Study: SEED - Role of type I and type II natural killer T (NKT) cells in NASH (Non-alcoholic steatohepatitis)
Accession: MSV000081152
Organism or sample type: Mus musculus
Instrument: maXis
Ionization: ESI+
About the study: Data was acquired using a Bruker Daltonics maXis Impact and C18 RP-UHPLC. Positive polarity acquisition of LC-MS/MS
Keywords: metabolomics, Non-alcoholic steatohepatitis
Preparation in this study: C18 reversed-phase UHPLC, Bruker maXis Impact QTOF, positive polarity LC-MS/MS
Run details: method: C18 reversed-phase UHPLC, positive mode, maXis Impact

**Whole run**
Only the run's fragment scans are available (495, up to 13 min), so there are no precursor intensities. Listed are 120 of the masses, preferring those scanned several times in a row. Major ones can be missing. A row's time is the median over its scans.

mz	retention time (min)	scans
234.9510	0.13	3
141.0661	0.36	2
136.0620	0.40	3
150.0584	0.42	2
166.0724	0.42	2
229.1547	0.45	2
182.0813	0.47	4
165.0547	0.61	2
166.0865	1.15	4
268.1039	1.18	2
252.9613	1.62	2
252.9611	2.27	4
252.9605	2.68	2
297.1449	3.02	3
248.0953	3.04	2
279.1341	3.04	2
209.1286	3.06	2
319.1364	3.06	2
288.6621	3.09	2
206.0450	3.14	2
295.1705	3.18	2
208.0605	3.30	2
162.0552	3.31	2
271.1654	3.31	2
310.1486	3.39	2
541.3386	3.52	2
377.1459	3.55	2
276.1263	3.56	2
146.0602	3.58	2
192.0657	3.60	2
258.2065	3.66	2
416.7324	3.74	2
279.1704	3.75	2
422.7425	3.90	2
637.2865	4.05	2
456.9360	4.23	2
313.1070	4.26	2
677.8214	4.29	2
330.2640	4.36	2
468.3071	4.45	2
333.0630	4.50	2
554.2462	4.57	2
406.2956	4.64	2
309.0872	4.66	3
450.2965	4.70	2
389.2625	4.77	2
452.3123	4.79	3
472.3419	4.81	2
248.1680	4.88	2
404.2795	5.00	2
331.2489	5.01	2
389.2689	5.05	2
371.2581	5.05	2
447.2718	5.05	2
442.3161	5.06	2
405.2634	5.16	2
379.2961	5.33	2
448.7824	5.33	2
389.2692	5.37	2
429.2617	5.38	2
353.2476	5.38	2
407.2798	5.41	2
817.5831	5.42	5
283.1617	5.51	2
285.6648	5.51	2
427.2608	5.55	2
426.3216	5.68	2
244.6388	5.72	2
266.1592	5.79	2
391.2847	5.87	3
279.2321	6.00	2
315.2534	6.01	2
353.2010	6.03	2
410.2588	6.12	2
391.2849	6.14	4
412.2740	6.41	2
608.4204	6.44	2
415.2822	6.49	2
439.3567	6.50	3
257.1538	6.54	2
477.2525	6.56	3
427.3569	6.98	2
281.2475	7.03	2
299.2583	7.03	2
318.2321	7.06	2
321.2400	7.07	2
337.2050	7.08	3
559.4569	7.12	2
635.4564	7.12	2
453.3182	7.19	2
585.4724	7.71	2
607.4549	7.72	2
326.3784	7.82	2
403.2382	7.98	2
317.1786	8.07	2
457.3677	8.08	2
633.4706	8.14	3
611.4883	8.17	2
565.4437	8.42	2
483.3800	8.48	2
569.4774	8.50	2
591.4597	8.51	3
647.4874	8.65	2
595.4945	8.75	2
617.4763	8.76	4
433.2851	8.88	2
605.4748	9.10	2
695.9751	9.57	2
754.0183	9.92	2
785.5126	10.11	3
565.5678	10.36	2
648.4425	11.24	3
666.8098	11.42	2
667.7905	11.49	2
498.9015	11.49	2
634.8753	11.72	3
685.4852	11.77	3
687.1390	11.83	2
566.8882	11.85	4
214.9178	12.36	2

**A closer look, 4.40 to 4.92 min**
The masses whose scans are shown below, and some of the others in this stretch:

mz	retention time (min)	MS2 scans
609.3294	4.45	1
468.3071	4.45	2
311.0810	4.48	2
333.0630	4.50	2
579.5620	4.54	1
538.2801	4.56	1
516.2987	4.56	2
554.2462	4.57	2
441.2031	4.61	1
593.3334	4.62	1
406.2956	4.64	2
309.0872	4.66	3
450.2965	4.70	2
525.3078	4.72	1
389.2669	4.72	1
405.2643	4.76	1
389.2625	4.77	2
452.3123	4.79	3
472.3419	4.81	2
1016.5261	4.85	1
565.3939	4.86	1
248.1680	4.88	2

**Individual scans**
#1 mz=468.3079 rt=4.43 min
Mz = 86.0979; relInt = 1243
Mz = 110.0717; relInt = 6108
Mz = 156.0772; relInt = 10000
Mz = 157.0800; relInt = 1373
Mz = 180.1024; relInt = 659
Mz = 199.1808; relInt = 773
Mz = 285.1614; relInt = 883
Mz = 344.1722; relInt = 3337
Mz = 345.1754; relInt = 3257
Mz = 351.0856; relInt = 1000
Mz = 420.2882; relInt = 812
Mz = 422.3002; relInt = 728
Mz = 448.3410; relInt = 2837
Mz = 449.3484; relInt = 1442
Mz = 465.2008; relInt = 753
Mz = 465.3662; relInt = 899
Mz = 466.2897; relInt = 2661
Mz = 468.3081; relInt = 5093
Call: Ion formula probably C24H42N3O6+. This scan alone may not settle the call.

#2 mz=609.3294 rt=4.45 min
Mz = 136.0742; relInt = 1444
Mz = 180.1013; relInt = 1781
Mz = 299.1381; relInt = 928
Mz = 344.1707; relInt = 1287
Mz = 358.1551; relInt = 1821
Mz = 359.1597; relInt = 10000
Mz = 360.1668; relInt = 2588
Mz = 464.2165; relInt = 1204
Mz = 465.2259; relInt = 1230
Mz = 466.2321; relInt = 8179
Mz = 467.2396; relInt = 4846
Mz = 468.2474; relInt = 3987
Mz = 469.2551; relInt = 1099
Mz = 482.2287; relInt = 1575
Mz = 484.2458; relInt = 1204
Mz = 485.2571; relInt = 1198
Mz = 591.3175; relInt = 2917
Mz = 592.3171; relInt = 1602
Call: C33H45N4O7+; most likely C33H44N4O7 as [M+H]+. No structure assigned. (p = 0.97).
Peak formulas, by exact mass:
591.3175 C33H43N4O6+ (H2O lost)
485.2571 C31H35NO4+•
484.2458 C26H34N3O6+ (C7H11NO lost)
482.2287 C26H32N3O6+ (C7H13NO lost)
359.1597 C19H23N2O5+
358.1551 C22H20N3O2+
344.1707 C16H26NO7+
299.1381 C17H19N2O3+
180.1013 C10H14NO2+
136.0742 C6H8N4+•

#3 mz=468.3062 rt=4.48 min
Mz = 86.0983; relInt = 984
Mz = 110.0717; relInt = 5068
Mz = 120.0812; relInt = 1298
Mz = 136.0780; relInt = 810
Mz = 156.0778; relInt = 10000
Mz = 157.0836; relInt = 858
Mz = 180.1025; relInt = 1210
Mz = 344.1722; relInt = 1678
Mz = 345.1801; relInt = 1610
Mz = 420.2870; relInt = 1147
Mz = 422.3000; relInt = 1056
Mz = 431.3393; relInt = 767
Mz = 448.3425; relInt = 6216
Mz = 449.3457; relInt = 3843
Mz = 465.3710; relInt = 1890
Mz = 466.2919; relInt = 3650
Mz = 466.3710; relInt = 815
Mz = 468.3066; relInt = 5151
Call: C24H42N3O6+; most likely C24H41N3O6 as [M+H]+. No structure assigned.

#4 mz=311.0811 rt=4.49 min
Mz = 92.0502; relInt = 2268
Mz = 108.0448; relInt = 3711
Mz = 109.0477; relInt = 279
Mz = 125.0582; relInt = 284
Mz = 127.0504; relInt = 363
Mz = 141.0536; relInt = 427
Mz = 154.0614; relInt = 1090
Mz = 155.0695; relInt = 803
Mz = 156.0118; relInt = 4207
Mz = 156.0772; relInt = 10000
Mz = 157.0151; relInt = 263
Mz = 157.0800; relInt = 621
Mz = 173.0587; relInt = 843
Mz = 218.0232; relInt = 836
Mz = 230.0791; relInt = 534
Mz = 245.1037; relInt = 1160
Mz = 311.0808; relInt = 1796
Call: Likely Sulfadimethoxine, COc1cc(NS(=O)(=O)c2ccc(N)cc2)nc(OC)n1 (C12H14N4O4S, [M+H]+). (p = 0.79).
Chance of each structure for C12H14N4O4S [M+H]+:
Sulfadimethoxine, COc1cc(NS(=O)(=O)c2ccc(N)cc2)nc(OC)n1 0.79
sulphamoprine, COc1cc(OC)nc(NS(=O)(=O)c2ccc(N)cc2)n1 0.09
Sulfadoxine, COc1ncnc(NS(=O)(=O)c2ccc(N)cc2)c1OC 0.05
other 0.07
Peak formulas, by exact mass:
311.0808 C12H15N4O4S+ (precursor)
245.1037 C12H13N4O2+ (H2O2S lost)
218.0232 C6H8N3O4S+ (C6H7N lost)
156.0772 C6H10N3O2+ (C6H5NO2S lost)
156.0118 C6H6NO2S+ (C6H9N3O2 lost)
154.0614 C6H8N3O2+ (C6H7NO2S lost)
108.0448 C6H6NO+
92.0502 C6H6N+

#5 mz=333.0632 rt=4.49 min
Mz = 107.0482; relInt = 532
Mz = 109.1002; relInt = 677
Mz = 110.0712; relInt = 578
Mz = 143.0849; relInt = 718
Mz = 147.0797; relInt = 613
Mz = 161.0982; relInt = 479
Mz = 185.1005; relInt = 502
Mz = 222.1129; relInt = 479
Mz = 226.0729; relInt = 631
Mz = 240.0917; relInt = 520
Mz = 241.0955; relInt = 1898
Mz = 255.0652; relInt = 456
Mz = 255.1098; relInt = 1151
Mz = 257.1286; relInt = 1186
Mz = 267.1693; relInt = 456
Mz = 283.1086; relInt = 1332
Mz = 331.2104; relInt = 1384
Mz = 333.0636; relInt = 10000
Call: Comes out with scan 4, and together they fit one molecule, C12H14N4O4S, as [M+H]+ there and [M+Na]+ here. The ion is then C12H14N4NaO4S+.

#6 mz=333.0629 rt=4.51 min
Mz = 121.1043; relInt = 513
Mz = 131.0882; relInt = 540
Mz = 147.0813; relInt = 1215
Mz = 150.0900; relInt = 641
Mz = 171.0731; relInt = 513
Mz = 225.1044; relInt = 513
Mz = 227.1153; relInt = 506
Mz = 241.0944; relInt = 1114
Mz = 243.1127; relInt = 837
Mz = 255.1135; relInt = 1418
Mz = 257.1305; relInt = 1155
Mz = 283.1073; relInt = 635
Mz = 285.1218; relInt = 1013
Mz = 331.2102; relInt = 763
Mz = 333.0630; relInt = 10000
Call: Elutes with scan 4, and together they fit one molecule, C12H14N4O4S, as [M+H]+ there and [M+Na]+ here. That would make the ion C12H14N4NaO4S+.

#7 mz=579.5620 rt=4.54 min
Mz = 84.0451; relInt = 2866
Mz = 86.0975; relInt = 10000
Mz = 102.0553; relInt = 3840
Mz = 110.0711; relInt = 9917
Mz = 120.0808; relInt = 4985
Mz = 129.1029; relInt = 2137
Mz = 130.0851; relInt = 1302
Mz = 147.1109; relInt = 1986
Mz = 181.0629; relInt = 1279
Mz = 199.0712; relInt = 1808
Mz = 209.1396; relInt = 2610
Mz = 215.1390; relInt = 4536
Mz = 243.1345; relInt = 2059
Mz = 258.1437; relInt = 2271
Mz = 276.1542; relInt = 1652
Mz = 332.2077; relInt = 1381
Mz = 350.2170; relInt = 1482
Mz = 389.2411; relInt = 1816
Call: Fragments with one fitting formula: 129.1029 C6H13N2O+, 120.0808 C8H10N+, 110.0711 C5H8N3+, 102.0553 C4H8NO2+, 84.0451 C4H6NO+. Possible markers: 120.0808 (phenylalanine immonium), 110.0711 (histidine immonium), 84.0451 (glutamate or glutamine fragment).

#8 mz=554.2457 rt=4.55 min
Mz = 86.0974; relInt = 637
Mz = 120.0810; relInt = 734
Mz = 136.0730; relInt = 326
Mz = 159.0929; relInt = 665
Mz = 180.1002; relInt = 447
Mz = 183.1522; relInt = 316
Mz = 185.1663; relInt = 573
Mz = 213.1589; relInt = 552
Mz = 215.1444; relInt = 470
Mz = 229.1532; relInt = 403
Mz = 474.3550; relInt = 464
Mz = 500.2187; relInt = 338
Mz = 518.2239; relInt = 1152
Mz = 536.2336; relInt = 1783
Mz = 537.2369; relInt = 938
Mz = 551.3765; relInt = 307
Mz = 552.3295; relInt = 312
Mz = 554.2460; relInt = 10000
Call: Mass differences fit 2 H2O to 518.2239. Fragments with one fitting formula: 120.0810 C8H10N+. Possible markers: 120.0810 (phenylalanine immonium).

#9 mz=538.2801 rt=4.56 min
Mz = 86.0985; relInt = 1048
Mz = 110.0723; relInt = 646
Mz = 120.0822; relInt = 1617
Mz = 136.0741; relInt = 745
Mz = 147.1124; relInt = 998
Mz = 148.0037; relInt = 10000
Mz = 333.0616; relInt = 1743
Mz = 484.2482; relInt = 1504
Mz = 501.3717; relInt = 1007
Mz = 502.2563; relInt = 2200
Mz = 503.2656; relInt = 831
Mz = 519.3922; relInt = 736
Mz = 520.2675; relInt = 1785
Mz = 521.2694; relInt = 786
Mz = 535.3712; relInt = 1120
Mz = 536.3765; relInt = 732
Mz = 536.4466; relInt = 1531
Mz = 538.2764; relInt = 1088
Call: Tentatively Taurocholic acid, CC(CCC(=O)NCCS(=O)(=O)O)C1CCC2C3C(O)CC4CC(O)CCC4(C)C3CC(O)C12C or a related isomer (C26H45NO7S, [M+Na]+).

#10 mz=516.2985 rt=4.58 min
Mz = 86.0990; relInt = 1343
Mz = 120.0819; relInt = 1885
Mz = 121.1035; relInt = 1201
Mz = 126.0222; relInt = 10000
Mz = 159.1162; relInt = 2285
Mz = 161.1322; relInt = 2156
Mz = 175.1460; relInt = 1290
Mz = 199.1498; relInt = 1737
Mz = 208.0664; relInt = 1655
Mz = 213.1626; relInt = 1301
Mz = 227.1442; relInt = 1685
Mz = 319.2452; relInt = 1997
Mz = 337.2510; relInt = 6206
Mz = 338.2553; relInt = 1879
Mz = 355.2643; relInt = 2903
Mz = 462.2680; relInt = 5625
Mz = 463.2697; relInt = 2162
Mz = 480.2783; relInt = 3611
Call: Comes out with scan 9, and together they fit one molecule, C26H45NO7S, as [M+Na]+ there and [M+H]+ here. That would make the ion C26H46NO7S+.
Peak formulas, by exact mass:
480.2783 C26H42NO5S+ (2 H2O lost)
462.2680 C26H40NO4S+ (3 H2O lost)
355.2643 C24H35O2+
319.2452 C21H35S+ (C5H11NO7 lost)
227.1442 C16H19O+
161.1322 C12H17+
159.1162 C12H15+
126.0222 C2H8NO3S+
120.0819 C8H10N+

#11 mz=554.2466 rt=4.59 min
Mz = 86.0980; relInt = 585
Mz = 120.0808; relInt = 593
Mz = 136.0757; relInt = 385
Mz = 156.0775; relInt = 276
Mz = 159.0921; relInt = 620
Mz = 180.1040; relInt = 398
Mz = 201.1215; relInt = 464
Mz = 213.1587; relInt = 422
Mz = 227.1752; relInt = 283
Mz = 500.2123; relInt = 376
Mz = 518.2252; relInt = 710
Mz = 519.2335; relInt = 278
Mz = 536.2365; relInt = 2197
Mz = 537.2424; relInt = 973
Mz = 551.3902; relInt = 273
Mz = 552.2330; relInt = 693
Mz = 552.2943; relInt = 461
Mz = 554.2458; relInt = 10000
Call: Mass differences fit H2O to 536.2365, 2 H2O to 518.2252. Fragments with one fitting formula: 159.0921 C10H11N2+, 136.0757 C8H10NO+, 120.0808 C8H10N+. Possible markers: 159.0921 (tryptophan immonium), 136.0757 (tyrosine immonium), 120.0808 (phenylalanine immonium).

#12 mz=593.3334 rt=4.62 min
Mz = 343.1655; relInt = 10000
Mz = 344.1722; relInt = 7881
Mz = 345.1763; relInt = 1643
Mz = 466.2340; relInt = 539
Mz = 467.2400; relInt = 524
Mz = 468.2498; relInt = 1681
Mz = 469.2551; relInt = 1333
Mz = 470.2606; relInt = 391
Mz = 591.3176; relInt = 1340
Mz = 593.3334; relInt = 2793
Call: C33H45N4O6+; most likely C33H44N4O6 as [M+H]+. No structure assigned. (p = 0.88).
Chance of each structure for C33H44N4O6 [M+H]+:
CCC1=C(C)C(=O)NC1CC1=NC(=Cc2[nH]c(CC3NC(=O)C(CC)C3C)c(C)c2CCC(=O)O)C(CCC(=O)O)=C1C (in silico) 0.12
CCC=C(C)C(Cc1[nH]c(C=C2N=C(CC3NC(=O)C(C)=C3CC)C(C)=C2CCC(=O)O)c(CCC(=O)O)c1C)NC=O 0.04
other 0.84
Peak formulas, by exact mass:
593.3334 C33H45N4O6+ (precursor)
468.2498 C26H34N3O5+ (C7H11NO lost)
466.2340 C26H32N3O5+ (C7H13NO lost)
344.1722 C19H24N2O4+•
343.1655 C19H23N2O4+

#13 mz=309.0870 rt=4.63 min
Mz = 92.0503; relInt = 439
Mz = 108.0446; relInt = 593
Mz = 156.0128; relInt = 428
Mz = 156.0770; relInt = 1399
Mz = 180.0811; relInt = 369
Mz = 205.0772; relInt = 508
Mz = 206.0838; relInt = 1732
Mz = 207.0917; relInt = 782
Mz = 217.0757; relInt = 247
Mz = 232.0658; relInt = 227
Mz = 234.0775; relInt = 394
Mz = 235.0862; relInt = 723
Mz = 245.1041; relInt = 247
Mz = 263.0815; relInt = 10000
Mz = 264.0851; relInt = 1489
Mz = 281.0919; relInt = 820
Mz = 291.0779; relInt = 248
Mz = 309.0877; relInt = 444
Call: Likely Flazin, O=C(O)c1cc2c([nH]c3ccccc32)c(-c2ccc(CO)o2)n1 (C17H12N2O4, [M+H]+). (p = 0.80).
Chance of each structure for C17H12N2O4 [M+H]+:
Flazin, O=C(O)c1cc2c([nH]c3ccccc32)c(-c2ccc(CO)o2)n1 0.80
other 0.20
Peak formulas, by exact mass:
309.0877 C17H13N2O4+ (precursor)
281.0919 C16H13N2O3+ (CO lost)
263.0815 C16H11N2O2+ (CH2O2 lost)
235.0862 C15H11N2O+ (C2H2O3 lost)
207.0917 C14H11N2+ (C3H2O4 lost)
206.0838 C14H10N2+•
205.0772 C14H9N2+ (C3H4O4 lost)
108.0446 C6H6NO+
92.0503 C6H6N+

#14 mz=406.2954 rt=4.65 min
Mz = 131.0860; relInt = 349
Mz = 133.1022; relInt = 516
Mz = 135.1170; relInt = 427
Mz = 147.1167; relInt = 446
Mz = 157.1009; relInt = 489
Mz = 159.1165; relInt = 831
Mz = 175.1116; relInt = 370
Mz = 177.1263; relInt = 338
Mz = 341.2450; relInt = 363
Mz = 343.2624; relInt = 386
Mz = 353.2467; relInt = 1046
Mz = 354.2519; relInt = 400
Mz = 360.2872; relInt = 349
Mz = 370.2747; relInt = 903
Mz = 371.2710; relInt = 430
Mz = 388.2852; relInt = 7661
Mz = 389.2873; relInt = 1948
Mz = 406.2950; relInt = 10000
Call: C24H40NO4+; most likely C24H39NO4 as [M+H]+. No structure assigned. (p = 0.78).
Chance of each structure for C24H39NO4 [M+H]+:
CC(CCC(=O)O)C1CCC2C3C(=NO)CC4CC(O)CCC4(C)C3CCC12C 0.13
CC(CCC(=O)O)C1CCC2C3NC(=O)CC4CC(O)CCC4(C)C3CCC12C 0.10
CC(CCC(=O)O)C1CCC2C3CCC4CC(O)CCC4(C)C3CC(=O)NC12C 0.06
CC(CCC(=O)O)C1CCC2C3C(N)C(=O)C4CC(O)CCC4(C)C3CCC12C (in silico) 0.06
CC(CCC(=O)O)C1CCC2C1(C)CCC1C3(C)CCC(O)CC3CC(=O)C12N 0.04
other 0.61
Peak formulas, by exact mass:
406.2950 C24H40NO4+ (precursor)
388.2852 C24H38NO3+ (H2O lost)
370.2747 C24H36NO2+ (2 H2O lost)
353.2467 C24H33O2+ (2 H2O + NH3 lost)
343.2624 C23H35O2+ (CH5NO2 lost)
175.1116 C12H15O+
159.1165 C12H15+
157.1009 C12H13+
147.1167 C11H15+
135.1170 C10H15+
133.1022 C10H13+
131.0860 C10H11+

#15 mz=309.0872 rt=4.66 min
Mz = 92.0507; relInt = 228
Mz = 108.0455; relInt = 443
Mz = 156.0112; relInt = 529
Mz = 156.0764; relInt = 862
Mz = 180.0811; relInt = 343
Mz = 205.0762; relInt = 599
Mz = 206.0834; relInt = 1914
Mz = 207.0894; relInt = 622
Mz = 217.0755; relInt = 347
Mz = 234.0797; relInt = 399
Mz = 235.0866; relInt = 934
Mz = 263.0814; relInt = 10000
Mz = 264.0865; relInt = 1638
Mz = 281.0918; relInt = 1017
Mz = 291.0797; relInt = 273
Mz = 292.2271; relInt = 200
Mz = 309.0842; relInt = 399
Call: Likely Flazin, O=C(O)c1cc2c([nH]c3ccccc32)c(-c2ccc(CO)o2)n1 (C17H12N2O4, [M+H]+). (p = 0.81). Likely class: Harmala alkaloids.
Chance of each structure for C17H12N2O4 [M+H]+:
Flazin, O=C(O)c1cc2c([nH]c3ccccc32)c(-c2ccc(CO)o2)n1 0.81
other 0.19
Peak formulas, by exact mass:
309.0842 C17H13N2O4+ (precursor)
281.0918 C16H13N2O3+ (CO lost)
263.0814 C16H11N2O2+ (CH2O2 lost)
235.0866 C15H11N2O+ (C2H2O3 lost)
206.0834 C14H10N2+•
205.0762 C14H9N2+ (C3H4O4 lost)
108.0455 C6H6NO+

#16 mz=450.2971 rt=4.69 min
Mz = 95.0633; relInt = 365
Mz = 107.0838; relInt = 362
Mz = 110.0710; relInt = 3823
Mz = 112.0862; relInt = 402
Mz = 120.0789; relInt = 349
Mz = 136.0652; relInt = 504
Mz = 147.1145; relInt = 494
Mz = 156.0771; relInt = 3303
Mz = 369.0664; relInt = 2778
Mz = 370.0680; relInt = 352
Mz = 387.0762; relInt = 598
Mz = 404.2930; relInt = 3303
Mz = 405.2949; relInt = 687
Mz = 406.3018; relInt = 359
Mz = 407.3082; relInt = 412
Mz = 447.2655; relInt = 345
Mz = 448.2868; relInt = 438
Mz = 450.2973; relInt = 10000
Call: C24H40N3O5+; most likely C24H39N3O5 as [M+H]+. No structure assigned. (p = 0.78).
Peak formulas, by exact mass:
450.2973 C24H40N3O5+ (precursor)
404.2930 C23H38N3O3+ (CH2O2 lost)
156.0771 C6H10N3O2+
112.0862 C5H10N3+
110.0710 C5H8N3+

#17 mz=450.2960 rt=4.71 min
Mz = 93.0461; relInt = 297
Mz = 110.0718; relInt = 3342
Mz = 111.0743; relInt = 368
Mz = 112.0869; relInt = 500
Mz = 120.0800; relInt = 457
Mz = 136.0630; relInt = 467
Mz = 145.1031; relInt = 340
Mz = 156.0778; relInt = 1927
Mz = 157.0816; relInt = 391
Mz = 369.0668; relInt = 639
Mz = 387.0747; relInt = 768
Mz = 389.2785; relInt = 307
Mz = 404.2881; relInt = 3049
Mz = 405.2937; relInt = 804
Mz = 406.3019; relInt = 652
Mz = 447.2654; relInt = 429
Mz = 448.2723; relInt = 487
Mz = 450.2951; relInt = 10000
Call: C24H40N3O5+; most likely C24H39N3O5 as [M+H]+. No structure assigned.

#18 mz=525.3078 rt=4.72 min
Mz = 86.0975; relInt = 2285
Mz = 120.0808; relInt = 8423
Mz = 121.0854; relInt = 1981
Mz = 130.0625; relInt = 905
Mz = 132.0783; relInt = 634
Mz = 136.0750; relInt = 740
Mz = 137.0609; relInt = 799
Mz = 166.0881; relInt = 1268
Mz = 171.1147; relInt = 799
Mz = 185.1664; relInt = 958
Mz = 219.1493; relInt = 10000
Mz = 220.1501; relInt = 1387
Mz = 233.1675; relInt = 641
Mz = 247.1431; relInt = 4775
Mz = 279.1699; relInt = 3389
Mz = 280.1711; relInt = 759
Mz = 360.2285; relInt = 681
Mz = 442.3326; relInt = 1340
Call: C29H41N4O5+; most likely C29H40N4O5 as [M+H]+. No structure assigned. (p = 0.97).
Chance of each structure for C29H40N4O5 [M+H]+:
CC(C)CC(NC(=O)C(NC(=O)C(N)Cc1ccccc1)C(C)C)C(=O)NC(Cc1ccccc1)C(=O)O (in silico) 0.18
CCC(C)C(NC(=O)C(NC(=O)C(N)Cc1ccccc1)C(C)C)C(=O)NC(Cc1ccccc1)C(=O)O (in silico) 0.05
other 0.77
Peak formulas, by exact mass:
360.2285 C20H30N3O3+ (C9H11NO2 lost)
279.1699 C15H23N2O3+
219.1493 C13H19N2O+
137.0609 C8H9O2+
136.0750 C8H10NO+
120.0808 C8H10N+

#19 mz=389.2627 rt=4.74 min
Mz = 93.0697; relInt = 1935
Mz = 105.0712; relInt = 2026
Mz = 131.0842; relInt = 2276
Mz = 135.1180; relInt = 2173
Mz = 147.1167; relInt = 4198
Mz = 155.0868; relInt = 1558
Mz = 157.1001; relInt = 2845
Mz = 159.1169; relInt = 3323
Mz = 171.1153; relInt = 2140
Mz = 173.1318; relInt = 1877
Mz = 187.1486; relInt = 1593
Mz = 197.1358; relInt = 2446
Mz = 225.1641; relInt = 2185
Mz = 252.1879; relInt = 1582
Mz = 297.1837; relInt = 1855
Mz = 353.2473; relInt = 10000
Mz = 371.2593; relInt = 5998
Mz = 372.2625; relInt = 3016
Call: Fragments with one fitting formula: 159.1169 C12H15+, 147.1167 C11H15+, 93.0697 C7H9+.

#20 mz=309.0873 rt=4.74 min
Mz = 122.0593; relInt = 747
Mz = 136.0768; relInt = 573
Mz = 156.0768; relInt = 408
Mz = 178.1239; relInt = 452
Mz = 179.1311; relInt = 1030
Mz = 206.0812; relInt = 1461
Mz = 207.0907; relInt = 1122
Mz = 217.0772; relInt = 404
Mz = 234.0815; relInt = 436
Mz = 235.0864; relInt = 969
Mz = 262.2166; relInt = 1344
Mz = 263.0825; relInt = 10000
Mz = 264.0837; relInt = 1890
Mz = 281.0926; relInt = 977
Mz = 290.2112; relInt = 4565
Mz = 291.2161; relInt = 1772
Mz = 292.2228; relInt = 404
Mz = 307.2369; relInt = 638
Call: Ion formula probably C17H13N2O4+.

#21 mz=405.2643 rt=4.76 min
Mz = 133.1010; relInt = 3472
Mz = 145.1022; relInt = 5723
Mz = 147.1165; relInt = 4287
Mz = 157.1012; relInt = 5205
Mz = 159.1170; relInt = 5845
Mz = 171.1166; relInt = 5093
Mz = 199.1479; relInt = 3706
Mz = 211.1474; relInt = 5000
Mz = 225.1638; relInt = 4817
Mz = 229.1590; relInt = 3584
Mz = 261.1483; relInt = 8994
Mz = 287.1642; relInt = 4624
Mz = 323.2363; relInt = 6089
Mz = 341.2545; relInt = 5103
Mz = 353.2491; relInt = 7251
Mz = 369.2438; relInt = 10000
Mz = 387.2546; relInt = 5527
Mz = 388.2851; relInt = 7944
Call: Ion formula C24H37O5+; adduct and structure open. (p = 0.99).
Peak formulas, by exact mass:
387.2546 C24H35O4+ (H2O lost)
369.2438 C24H33O3+ (2 H2O lost)
323.2363 C23H31O+
287.1642 C18H23O3+ (C6H14O2 lost)
261.1483 C16H21O3+ (C8H16O2 lost)
229.1590 C16H21O+ (C8H16O4 lost)
225.1638 C17H21+ (C7H16O5 lost)
199.1479 C15H19+
171.1166 C13H15+
159.1170 C12H15+
157.1012 C12H13+
147.1165 C11H15+
145.1022 C11H13+
133.1010 C10H13+

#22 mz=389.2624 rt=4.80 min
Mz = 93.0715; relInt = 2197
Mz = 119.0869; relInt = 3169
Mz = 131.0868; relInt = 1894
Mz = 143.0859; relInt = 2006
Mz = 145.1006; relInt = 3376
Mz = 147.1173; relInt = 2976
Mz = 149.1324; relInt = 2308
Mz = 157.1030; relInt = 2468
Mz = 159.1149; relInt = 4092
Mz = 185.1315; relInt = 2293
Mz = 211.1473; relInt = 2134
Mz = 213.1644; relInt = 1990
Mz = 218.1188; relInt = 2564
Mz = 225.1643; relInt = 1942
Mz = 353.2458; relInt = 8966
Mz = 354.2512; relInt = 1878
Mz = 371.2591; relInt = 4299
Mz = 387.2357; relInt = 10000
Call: Fragments with one fitting formula: 149.1324 C11H17+, 147.1173 C11H15+, 143.0859 C11H11+.

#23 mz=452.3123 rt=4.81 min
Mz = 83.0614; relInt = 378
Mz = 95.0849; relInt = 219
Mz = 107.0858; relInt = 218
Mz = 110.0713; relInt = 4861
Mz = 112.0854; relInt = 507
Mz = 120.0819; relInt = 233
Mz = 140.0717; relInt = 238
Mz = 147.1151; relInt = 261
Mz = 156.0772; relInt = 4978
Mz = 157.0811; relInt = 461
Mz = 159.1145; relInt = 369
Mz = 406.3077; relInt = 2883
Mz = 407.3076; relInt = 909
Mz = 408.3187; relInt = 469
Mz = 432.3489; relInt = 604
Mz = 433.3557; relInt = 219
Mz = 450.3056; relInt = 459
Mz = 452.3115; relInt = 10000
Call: C24H42N3O5+; most likely C24H41N3O5 as [M+H]+. No structure assigned. This scan alone may not settle the call. (p = 0.76).
Chance of each structure for C24H41N3O5 [M+H]+:
O=C(O)CCCCCCCCCCCCCCCCC(=O)NC(Cc1cnc[nH]1)C(=O)O (in silico) 0.09
O=C(CCCCCCCC1OC1CCCCCCCCO)NC(Cc1cnc[nH]1)C(=O)O (in silico) 0.05
other 0.86
Peak formulas, by exact mass:
406.3077 C23H40N3O3+ (CH2O2 lost)
156.0772 C6H10N3O2+
140.0717 C7H10NO2+
120.0819 C8H10N+
110.0713 C5H8N3+
107.0858 C8H11+
95.0849 C7H11+
83.0614 C4H7N2+

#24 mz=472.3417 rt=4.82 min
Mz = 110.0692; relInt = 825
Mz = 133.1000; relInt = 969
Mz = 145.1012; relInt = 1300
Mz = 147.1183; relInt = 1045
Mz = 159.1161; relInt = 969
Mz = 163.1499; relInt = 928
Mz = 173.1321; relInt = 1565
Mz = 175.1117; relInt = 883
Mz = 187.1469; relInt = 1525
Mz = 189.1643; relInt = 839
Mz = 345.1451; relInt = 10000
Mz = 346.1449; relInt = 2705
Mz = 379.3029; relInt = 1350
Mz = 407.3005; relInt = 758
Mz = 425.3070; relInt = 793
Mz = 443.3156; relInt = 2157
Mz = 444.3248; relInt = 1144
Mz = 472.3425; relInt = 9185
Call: Fragments with one fitting formula: 173.1321 C13H17+, 145.1012 C11H13+.

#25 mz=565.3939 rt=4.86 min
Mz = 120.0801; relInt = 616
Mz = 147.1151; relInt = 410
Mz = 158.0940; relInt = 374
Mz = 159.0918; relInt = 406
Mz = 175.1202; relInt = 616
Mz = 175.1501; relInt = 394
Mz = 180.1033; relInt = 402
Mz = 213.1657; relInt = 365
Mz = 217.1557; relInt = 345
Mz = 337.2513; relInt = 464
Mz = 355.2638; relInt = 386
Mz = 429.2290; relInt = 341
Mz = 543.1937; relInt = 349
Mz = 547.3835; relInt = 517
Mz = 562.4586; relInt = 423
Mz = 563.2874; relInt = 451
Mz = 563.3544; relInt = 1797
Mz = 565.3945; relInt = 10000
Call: Mass differences fit H2O to 547.3835. Fragments with one fitting formula: 159.0918 C10H11N2+. Possible markers: 159.0918 (tryptophan immonium).

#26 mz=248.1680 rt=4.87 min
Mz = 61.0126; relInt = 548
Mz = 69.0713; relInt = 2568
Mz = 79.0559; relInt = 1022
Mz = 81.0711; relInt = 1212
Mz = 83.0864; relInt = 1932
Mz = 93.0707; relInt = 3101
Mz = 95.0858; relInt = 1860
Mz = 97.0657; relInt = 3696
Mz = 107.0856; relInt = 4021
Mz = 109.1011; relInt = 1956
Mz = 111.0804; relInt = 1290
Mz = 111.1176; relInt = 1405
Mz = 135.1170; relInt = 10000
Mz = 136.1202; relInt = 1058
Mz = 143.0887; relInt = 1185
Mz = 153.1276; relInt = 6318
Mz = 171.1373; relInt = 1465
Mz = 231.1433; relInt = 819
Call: Ion formula C12H26NO2S+; adduct and structure open. This scan alone may not settle the call. (p = 0.95).
Peak formulas, by exact mass:
171.1373 C10H19O2+ (C2H7NS lost)
153.1276 C10H17O+
143.0887 C8H15S+ (C4H11NO2 lost)
135.1170 C10H15+
111.1176 C8H15+ (C4H11NO2S lost)
111.0804 C7H11O+
109.1011 C8H13+
107.0856 C8H11+
97.0657 C6H9O+
95.0858 C7H11+
93.0707 C7H9+
83.0864 C6H11+ (C6H15NO2S lost)

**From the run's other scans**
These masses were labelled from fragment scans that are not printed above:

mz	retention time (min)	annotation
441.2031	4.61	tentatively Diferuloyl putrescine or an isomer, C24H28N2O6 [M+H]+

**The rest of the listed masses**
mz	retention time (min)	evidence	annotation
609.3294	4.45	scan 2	probably C33H44N4O7 [M+H]+
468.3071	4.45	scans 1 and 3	probably C24H41N3O6 [M+H]+
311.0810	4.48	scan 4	likely Sulfadimethoxine, C12H14N4O4S [M+H]+, often an added standard
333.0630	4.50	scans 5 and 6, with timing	probably [M+Na]+ of the molecule that gives 311.0810 (likely Sulfadimethoxine), often an added standard
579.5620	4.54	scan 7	unlabelled
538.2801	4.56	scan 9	tentatively Taurocholic acid or an isomer, C26H45NO7S [M+Na]+
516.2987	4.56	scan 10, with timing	probably [M+H]+ of the molecule that gives 538.2801 (tentatively Taurocholic acid or an isomer)
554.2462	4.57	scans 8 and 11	unlabelled
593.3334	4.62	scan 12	probably C33H44N4O6 [M+H]+
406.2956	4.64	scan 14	probably C24H39NO4 [M+H]+
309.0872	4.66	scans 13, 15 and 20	likely Flazin, C17H12N2O4 [M+H]+
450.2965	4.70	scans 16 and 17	probably C24H39N3O5 [M+H]+
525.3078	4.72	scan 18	probably C29H40N4O5 [M+H]+
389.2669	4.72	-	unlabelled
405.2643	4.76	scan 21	C24H37O5+
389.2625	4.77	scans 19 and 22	unlabelled
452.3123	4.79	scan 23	probably C24H41N3O5 [M+H]+
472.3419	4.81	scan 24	unlabelled
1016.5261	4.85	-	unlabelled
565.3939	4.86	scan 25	unlabelled
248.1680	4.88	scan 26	probably C12H26NO2S+

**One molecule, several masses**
- At 4.48 min, 2 masses probably come from one molecule, likely Sulfadimethoxine (C12H14N4O4S), often an added standard: 311.0810 [M+H]+ and 333.0630 [M+Na]+.
- At 4.56 min, 2 masses probably come from one molecule, tentatively Taurocholic acid or an isomer (C26H45NO7S): 538.2801 [M+Na]+ and 516.2987 [M+H]+.